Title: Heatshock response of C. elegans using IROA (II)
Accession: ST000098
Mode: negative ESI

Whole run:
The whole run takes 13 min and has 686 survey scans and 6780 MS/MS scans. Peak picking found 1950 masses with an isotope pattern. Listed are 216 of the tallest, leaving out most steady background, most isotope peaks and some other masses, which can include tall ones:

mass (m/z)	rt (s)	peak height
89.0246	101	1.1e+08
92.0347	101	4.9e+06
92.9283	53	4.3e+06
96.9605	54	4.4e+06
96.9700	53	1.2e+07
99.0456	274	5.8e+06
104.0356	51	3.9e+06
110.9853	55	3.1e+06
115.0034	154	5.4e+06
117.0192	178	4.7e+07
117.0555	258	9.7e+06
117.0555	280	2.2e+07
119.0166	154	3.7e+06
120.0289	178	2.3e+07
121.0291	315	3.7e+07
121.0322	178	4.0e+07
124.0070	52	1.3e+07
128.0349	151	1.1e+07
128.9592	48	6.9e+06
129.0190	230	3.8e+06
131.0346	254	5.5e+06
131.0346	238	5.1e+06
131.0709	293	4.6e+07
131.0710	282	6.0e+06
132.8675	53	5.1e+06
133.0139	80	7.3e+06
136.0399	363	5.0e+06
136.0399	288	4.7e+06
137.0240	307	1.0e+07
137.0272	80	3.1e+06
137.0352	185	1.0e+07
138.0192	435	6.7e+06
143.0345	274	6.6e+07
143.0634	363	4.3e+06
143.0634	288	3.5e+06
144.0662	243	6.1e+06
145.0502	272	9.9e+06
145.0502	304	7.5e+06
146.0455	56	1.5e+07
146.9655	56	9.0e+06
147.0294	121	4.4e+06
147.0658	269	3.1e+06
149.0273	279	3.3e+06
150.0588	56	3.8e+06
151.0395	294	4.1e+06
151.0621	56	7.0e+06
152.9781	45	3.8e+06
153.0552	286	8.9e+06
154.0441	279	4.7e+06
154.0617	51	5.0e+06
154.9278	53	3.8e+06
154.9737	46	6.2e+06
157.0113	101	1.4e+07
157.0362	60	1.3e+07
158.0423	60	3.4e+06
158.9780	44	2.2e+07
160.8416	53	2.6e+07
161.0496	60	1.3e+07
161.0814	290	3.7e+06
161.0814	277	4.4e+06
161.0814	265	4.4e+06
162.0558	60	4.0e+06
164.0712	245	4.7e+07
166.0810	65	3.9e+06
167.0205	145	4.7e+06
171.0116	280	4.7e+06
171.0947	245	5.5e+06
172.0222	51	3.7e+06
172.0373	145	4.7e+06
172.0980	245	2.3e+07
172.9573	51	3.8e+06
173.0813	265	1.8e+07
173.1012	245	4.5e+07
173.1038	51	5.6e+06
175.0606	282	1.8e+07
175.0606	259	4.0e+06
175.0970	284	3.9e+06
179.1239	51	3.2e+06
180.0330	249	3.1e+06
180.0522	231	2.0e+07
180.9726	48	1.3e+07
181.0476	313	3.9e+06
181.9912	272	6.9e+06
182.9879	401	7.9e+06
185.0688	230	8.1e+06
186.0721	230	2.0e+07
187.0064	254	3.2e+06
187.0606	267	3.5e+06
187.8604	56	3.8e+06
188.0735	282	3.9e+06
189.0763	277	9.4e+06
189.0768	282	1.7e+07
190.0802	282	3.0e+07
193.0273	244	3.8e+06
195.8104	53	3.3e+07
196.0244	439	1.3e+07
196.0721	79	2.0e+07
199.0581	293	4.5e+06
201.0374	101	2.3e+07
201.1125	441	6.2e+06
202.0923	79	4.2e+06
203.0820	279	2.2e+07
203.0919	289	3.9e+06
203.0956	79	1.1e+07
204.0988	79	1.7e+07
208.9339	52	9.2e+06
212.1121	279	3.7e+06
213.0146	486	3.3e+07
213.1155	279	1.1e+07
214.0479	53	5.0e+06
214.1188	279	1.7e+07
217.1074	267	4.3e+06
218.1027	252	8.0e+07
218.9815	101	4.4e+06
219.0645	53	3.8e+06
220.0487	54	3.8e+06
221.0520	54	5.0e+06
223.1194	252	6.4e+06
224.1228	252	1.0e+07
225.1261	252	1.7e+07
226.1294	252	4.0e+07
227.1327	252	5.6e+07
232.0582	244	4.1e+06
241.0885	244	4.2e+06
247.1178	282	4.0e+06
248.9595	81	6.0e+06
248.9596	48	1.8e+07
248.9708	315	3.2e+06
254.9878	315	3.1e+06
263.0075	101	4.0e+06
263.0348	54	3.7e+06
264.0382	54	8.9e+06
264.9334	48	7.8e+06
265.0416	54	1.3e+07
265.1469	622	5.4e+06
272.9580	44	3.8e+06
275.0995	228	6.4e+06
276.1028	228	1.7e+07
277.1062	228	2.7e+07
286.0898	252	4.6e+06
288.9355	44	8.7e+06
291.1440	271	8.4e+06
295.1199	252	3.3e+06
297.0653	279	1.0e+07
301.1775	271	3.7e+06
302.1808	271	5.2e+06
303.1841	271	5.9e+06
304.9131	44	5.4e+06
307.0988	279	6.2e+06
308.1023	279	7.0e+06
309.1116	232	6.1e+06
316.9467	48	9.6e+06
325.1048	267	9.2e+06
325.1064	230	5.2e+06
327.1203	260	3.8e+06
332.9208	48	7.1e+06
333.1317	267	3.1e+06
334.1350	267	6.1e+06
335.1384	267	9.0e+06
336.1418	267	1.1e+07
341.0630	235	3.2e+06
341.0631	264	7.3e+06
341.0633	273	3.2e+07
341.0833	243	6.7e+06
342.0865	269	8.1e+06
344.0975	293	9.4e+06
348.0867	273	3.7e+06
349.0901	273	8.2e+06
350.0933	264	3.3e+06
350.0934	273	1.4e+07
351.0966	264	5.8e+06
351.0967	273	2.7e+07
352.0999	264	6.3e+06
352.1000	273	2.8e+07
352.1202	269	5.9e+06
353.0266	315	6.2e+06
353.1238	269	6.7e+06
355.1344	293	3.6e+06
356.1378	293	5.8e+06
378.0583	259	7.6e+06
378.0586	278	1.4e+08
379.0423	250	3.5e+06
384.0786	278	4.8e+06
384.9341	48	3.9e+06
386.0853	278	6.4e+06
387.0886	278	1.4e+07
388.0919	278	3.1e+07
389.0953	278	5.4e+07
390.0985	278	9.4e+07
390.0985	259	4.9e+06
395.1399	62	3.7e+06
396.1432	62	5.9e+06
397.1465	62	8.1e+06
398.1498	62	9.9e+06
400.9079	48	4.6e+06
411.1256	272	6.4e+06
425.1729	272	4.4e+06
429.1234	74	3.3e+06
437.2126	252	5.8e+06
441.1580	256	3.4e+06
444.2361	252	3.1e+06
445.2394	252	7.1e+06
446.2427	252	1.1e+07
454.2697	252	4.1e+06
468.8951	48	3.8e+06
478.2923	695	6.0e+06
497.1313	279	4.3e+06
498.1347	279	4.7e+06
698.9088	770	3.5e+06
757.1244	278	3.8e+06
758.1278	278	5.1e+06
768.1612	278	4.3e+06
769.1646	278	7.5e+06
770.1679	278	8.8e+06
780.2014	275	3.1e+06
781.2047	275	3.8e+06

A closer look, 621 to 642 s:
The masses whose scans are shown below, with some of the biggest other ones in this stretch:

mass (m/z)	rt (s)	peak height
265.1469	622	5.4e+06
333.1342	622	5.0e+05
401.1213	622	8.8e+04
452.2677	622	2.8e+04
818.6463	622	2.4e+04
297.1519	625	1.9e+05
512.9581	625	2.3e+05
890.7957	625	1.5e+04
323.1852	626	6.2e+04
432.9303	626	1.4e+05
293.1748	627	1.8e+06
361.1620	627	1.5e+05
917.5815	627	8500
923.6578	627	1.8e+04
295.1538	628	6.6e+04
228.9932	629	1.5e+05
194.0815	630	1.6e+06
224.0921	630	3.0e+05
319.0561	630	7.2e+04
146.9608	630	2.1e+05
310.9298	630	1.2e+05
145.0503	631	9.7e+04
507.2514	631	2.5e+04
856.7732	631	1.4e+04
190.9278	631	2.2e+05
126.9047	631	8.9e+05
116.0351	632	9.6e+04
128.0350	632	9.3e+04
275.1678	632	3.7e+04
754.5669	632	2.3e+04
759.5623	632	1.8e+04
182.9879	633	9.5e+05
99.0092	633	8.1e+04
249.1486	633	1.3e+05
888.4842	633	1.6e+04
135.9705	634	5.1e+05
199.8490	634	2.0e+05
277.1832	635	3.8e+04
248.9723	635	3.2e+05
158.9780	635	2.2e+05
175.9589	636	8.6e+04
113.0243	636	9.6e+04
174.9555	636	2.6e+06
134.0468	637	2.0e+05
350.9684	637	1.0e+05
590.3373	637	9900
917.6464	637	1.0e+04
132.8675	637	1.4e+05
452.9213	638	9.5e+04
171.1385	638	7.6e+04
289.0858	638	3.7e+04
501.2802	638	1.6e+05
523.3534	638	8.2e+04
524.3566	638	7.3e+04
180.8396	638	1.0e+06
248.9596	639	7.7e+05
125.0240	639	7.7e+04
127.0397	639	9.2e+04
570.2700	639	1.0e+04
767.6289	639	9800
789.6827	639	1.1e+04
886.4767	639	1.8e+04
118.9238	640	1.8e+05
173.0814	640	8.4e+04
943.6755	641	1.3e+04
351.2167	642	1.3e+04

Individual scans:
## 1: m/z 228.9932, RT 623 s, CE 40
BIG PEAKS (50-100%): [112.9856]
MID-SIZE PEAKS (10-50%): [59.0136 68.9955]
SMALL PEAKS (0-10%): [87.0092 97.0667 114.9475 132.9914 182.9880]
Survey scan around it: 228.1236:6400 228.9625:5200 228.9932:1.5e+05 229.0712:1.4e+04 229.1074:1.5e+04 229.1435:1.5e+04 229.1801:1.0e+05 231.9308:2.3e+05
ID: Ion formula C4H3F6O4-; adduct and structure open.
Peak assignments: 182.9880: C3HF6O2-; 112.9856: C2F3O2-; 68.9955: CF3-; 59.0136: C2H3O2-

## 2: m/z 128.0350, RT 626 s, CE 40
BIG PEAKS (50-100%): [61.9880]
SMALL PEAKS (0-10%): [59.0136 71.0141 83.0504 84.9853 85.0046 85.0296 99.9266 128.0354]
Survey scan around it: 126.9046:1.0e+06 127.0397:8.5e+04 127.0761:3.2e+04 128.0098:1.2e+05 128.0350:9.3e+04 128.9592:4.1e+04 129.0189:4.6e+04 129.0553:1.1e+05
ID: Ion formula C5H6NO3-; adduct and structure open.
Peak assignments: 128.0354: precursor; 85.0296: C4H5O2-; 59.0136: C2H3O2-

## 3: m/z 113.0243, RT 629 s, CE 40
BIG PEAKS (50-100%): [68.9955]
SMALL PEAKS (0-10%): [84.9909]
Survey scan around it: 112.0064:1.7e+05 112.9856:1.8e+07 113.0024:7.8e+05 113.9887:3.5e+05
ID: Ion C5H5O3-, likely [M-H]- of C5H6O3; structure open. Much of the strong signal is not assigned to this ion. The spectrum may be mixed.

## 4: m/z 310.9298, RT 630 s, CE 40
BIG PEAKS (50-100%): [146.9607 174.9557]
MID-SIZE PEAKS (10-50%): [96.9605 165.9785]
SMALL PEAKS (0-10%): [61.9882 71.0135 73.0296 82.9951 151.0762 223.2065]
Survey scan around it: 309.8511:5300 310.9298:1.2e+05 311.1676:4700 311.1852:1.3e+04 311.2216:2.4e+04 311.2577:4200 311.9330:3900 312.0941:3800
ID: Reads as inorganic or metal-containing ion.

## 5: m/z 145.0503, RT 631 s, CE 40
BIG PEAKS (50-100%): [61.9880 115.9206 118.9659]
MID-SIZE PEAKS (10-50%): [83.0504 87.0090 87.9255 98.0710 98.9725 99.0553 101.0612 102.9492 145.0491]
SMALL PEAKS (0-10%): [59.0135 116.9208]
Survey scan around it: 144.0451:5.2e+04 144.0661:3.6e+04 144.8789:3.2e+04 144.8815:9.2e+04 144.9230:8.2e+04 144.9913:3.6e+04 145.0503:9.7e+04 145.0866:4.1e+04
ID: Ion formula probably C6H9O4-. Much of the strong signal is not assigned to this ion. The spectrum may be mixed.

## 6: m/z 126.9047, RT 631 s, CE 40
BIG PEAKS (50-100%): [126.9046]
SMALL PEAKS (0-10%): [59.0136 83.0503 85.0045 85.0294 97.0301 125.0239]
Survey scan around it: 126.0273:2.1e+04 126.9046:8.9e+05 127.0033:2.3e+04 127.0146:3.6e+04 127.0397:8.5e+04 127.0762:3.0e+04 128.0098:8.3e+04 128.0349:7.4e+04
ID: No annotation.

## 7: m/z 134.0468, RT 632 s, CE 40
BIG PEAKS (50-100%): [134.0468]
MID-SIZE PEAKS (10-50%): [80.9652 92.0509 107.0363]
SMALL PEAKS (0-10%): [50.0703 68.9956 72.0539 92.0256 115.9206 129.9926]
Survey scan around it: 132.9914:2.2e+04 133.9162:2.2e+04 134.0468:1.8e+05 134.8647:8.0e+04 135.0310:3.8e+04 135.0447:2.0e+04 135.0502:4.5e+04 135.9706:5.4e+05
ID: Losses from the precursor: HCN to 107.0363.

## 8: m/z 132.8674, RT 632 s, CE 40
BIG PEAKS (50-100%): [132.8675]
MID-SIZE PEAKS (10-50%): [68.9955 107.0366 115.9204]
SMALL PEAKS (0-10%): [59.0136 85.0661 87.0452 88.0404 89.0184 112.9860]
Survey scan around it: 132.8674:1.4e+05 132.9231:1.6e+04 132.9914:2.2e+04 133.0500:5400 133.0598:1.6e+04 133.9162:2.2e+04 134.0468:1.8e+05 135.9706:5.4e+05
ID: No confident match or formula.

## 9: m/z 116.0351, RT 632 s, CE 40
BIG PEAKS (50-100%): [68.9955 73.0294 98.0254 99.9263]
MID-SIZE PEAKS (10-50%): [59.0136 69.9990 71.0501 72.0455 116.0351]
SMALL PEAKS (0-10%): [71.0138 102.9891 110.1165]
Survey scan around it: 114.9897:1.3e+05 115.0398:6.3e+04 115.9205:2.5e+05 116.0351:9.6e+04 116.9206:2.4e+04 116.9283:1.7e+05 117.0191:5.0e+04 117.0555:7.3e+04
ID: Ion formula C4H6NO3-; adduct and structure open. The spectrum may be mixed.

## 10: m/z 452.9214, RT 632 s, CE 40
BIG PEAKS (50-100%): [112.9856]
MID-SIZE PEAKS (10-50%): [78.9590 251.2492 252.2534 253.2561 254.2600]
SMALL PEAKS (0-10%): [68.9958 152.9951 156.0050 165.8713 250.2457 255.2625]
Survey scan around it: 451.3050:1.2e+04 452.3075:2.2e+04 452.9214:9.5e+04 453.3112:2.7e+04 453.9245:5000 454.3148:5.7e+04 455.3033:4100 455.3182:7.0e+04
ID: Reads as inorganic or metal-containing ion.

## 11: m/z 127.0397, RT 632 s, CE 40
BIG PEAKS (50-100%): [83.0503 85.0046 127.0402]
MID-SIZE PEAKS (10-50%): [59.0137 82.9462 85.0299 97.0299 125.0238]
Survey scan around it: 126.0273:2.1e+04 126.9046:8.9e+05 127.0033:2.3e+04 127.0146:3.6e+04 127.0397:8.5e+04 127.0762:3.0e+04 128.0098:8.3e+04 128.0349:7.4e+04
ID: Ion formula C6H7O3-; adduct and structure open.
Peak assignments: 127.0402: precursor; 97.0299: C5H5O2-; 85.0299: C4H5O2-; 83.0503: C5H7O-; 59.0137: C2H3O2-

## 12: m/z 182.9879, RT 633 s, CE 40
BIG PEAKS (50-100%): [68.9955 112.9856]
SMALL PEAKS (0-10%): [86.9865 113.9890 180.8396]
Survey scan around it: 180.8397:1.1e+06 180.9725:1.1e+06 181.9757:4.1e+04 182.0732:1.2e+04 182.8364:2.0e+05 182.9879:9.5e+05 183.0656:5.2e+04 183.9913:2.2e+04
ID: Ion formula C3HF6O2-; adduct and structure open. Likely class: Organooxygen compounds.
Peak assignments: 112.9856: C2F3O2-; 68.9955: CF3-

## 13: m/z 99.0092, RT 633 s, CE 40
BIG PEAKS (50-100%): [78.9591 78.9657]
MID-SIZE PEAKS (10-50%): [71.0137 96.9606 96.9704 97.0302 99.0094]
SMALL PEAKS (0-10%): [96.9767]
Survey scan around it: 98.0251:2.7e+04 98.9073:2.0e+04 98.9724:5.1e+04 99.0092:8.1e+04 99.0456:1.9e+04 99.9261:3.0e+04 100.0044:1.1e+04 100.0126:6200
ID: Reads as inorganic or metal-containing ion. The spectrum may be mixed.

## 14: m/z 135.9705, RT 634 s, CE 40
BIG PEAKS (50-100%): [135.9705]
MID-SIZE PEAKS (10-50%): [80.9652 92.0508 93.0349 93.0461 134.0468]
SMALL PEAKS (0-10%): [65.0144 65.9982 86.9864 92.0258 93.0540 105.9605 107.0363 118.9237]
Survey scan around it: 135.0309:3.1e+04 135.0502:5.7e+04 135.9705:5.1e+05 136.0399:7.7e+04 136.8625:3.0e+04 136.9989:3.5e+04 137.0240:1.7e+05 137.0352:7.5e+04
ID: Ion C2H2NO4S-, likely [M-H]- of C2H3NO4S; structure open.

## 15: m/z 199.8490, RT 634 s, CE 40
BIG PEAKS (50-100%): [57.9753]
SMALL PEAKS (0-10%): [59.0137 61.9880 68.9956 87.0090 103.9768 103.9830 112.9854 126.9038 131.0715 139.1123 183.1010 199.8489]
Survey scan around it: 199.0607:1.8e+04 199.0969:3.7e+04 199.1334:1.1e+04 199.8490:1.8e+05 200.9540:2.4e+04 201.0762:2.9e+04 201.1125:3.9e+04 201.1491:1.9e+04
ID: No confident match or formula.

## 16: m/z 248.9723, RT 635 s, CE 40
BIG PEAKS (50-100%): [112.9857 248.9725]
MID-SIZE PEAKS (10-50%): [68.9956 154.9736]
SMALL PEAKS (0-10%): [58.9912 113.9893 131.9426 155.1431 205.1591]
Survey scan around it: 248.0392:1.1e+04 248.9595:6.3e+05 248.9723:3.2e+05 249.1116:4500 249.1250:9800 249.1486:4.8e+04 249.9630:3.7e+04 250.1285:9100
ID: Reads as inorganic or metal-containing ion. The spectrum may be mixed.

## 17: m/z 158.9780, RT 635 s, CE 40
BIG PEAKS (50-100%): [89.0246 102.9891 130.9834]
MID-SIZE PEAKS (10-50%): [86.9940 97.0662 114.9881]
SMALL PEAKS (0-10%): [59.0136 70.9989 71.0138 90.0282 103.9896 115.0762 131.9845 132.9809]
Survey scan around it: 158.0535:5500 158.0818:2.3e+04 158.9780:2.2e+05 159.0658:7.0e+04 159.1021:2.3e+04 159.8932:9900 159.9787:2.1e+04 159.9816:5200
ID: Losses from the precursor: CO to 130.9834, CO2 to 114.9881.

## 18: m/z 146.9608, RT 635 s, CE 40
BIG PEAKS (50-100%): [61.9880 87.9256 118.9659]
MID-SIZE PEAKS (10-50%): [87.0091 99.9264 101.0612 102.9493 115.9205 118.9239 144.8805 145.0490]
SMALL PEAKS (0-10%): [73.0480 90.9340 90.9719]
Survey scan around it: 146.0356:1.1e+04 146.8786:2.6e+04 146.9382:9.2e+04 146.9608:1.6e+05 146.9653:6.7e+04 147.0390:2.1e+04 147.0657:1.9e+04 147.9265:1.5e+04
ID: Reads as inorganic or metal-containing ion. The spectrum may be mixed.

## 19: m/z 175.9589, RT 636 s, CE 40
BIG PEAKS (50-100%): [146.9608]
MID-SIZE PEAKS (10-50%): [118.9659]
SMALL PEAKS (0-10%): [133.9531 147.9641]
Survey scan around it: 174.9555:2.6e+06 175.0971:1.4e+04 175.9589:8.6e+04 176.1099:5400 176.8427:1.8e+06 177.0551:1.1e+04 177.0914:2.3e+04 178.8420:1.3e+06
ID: Reads as inorganic or metal-containing ion.

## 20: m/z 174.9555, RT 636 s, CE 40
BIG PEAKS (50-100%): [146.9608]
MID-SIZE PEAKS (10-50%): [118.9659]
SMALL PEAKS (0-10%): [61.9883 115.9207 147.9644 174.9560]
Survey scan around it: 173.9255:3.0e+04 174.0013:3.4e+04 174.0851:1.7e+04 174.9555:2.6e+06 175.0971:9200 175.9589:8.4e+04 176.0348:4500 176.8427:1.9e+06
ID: Likely calcium adduct ion: CaC3H3O6-.

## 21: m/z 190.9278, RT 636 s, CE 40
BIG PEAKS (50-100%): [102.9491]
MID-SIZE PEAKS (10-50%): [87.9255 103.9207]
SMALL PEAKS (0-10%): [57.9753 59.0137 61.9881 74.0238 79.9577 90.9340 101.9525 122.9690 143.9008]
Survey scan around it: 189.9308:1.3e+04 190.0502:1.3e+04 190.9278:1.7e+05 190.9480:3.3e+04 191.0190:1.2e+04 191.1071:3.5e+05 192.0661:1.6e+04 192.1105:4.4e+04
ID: Reads as inorganic or metal-containing ion. The spectrum may be mixed.

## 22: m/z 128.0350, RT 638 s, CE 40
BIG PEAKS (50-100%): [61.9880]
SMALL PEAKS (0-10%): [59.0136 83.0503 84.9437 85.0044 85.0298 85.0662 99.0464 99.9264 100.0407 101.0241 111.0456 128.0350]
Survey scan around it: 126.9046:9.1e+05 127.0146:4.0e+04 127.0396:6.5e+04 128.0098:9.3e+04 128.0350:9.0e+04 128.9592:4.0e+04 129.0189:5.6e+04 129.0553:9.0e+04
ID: Unknown. The spectrum may be mixed.

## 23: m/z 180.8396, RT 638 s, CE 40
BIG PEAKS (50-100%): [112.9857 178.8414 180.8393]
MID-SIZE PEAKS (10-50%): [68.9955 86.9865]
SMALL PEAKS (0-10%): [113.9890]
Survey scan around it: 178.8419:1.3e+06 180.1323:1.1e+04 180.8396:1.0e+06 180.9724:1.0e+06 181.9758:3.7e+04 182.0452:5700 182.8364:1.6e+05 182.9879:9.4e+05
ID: Reads as inorganic or metal-containing ion. The spectrum may be mixed.

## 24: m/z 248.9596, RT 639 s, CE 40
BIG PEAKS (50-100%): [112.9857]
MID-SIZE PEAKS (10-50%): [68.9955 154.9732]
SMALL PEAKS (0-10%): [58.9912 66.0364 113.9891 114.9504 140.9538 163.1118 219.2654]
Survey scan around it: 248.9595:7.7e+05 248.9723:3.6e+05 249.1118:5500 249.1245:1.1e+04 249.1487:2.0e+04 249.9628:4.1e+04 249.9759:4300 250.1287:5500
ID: Reads as inorganic or metal-containing ion.

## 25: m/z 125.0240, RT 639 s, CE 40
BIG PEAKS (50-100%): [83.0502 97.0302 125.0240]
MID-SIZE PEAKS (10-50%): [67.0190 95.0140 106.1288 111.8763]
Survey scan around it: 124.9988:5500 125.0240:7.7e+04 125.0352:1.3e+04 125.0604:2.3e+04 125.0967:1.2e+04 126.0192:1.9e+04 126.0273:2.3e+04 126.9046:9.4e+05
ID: Losses from the precursor: CO to 97.0302, CH2O to 95.0140.

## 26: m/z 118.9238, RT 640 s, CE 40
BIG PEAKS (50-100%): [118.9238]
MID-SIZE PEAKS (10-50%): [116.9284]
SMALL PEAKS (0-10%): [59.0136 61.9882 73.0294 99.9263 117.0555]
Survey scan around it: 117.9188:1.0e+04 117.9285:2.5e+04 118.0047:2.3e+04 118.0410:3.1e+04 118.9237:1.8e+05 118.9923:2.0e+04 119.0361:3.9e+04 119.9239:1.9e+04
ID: Reads as inorganic or metal-containing ion.

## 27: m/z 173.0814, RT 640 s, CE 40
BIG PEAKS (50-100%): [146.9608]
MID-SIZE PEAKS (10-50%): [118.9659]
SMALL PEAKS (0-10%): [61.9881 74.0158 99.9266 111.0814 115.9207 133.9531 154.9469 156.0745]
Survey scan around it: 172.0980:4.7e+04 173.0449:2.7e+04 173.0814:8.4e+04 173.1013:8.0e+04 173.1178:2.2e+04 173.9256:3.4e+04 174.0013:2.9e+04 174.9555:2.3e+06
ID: Ion formula probably C8H13O4-. The call may need more than this one scan. Much of the strong signal is not assigned to this ion. The spectrum may be mixed.

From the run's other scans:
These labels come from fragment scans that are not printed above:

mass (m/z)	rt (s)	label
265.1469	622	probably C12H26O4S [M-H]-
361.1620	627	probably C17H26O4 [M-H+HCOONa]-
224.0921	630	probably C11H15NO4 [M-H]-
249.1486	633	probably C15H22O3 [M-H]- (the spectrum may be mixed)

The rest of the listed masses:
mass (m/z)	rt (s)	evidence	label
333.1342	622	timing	probably [M-H+HCOONa]- of the molecule that gives 265.1469 (C12H26O4S)
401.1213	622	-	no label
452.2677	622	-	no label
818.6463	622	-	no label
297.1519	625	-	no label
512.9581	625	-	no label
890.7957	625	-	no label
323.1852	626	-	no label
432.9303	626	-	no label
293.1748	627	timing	probably [M-H]- of the molecule that gives 361.1620 (C17H26O4)
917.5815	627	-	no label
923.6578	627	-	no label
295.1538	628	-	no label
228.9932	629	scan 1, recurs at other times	C4H3F6O4- (perhaps background, or a peak's tail)
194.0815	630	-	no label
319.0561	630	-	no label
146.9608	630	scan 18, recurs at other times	probably an inorganic or metal-containing ion (perhaps background, or a peak's tail)
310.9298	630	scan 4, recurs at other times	probably an inorganic or metal-containing ion (perhaps background, or a peak's tail)
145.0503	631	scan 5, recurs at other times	tentatively C6H9O4- (the spectrum may be mixed) (perhaps background, or a peak's tail)
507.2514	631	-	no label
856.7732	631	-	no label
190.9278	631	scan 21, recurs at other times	probably an inorganic or metal-containing ion (perhaps background, or a peak's tail)
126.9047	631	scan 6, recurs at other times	no label (perhaps background, or a peak's tail)
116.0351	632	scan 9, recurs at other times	probably C4H6NO3- (the spectrum may be mixed) (perhaps background, or a peak's tail)
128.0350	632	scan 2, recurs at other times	C5H6NO3- (perhaps background, or a peak's tail)
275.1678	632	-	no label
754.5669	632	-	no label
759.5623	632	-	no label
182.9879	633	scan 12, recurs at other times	C3HF6O2- (perhaps background, or a peak's tail)
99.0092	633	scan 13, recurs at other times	probably an inorganic or metal-containing ion (perhaps background, or a peak's tail)
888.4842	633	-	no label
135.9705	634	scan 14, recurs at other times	probably C2H3NO4S [M-H]- (perhaps background, or a peak's tail)
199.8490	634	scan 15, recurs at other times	no label (perhaps background, or a peak's tail)
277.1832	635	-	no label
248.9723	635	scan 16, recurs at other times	probably an inorganic or metal-containing ion (perhaps background, or a peak's tail)
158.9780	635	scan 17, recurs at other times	no label (perhaps background, or a peak's tail)
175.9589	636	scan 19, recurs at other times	probably an inorganic or metal-containing ion (perhaps background, or a peak's tail)
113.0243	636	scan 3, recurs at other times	probably C5H6O3 [M-H]- (the spectrum may be mixed) (perhaps background, or a peak's tail)
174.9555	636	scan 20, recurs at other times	probably a calcium adduct ion (perhaps background, or a peak's tail)
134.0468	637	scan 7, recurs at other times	no label (perhaps background, or a peak's tail)
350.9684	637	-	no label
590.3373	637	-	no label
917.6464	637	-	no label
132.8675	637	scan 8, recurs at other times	no label (perhaps background, or a peak's tail)
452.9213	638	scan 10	probably an inorganic or metal-containing ion
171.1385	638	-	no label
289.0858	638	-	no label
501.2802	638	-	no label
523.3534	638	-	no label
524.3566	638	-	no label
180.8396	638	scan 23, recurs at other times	probably an inorganic or metal-containing ion (perhaps background, or a peak's tail)
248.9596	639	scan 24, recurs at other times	probably an inorganic or metal-containing ion (perhaps background, or a peak's tail)
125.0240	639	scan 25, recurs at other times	no label (perhaps background, or a peak's tail)
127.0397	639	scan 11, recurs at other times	C6H7O3- (perhaps background, or a peak's tail)
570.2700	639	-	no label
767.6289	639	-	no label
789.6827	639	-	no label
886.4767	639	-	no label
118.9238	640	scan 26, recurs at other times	probably an inorganic or metal-containing ion (perhaps background, or a peak's tail)
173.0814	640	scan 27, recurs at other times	tentatively C8H13O4- (the spectrum may be mixed) (perhaps background, or a peak's tail)
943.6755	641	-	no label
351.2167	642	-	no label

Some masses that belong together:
- At 622 s, 2 masses probably come from one molecule, C12H26O4S: 265.1469 [M-H]- and 333.1342 [M-H+HCOONa]-.
- At 627 s, 2 masses probably come from one molecule, C17H26O4: 361.1620 [M-H+HCOONa]- and 293.1748 [M-H]-.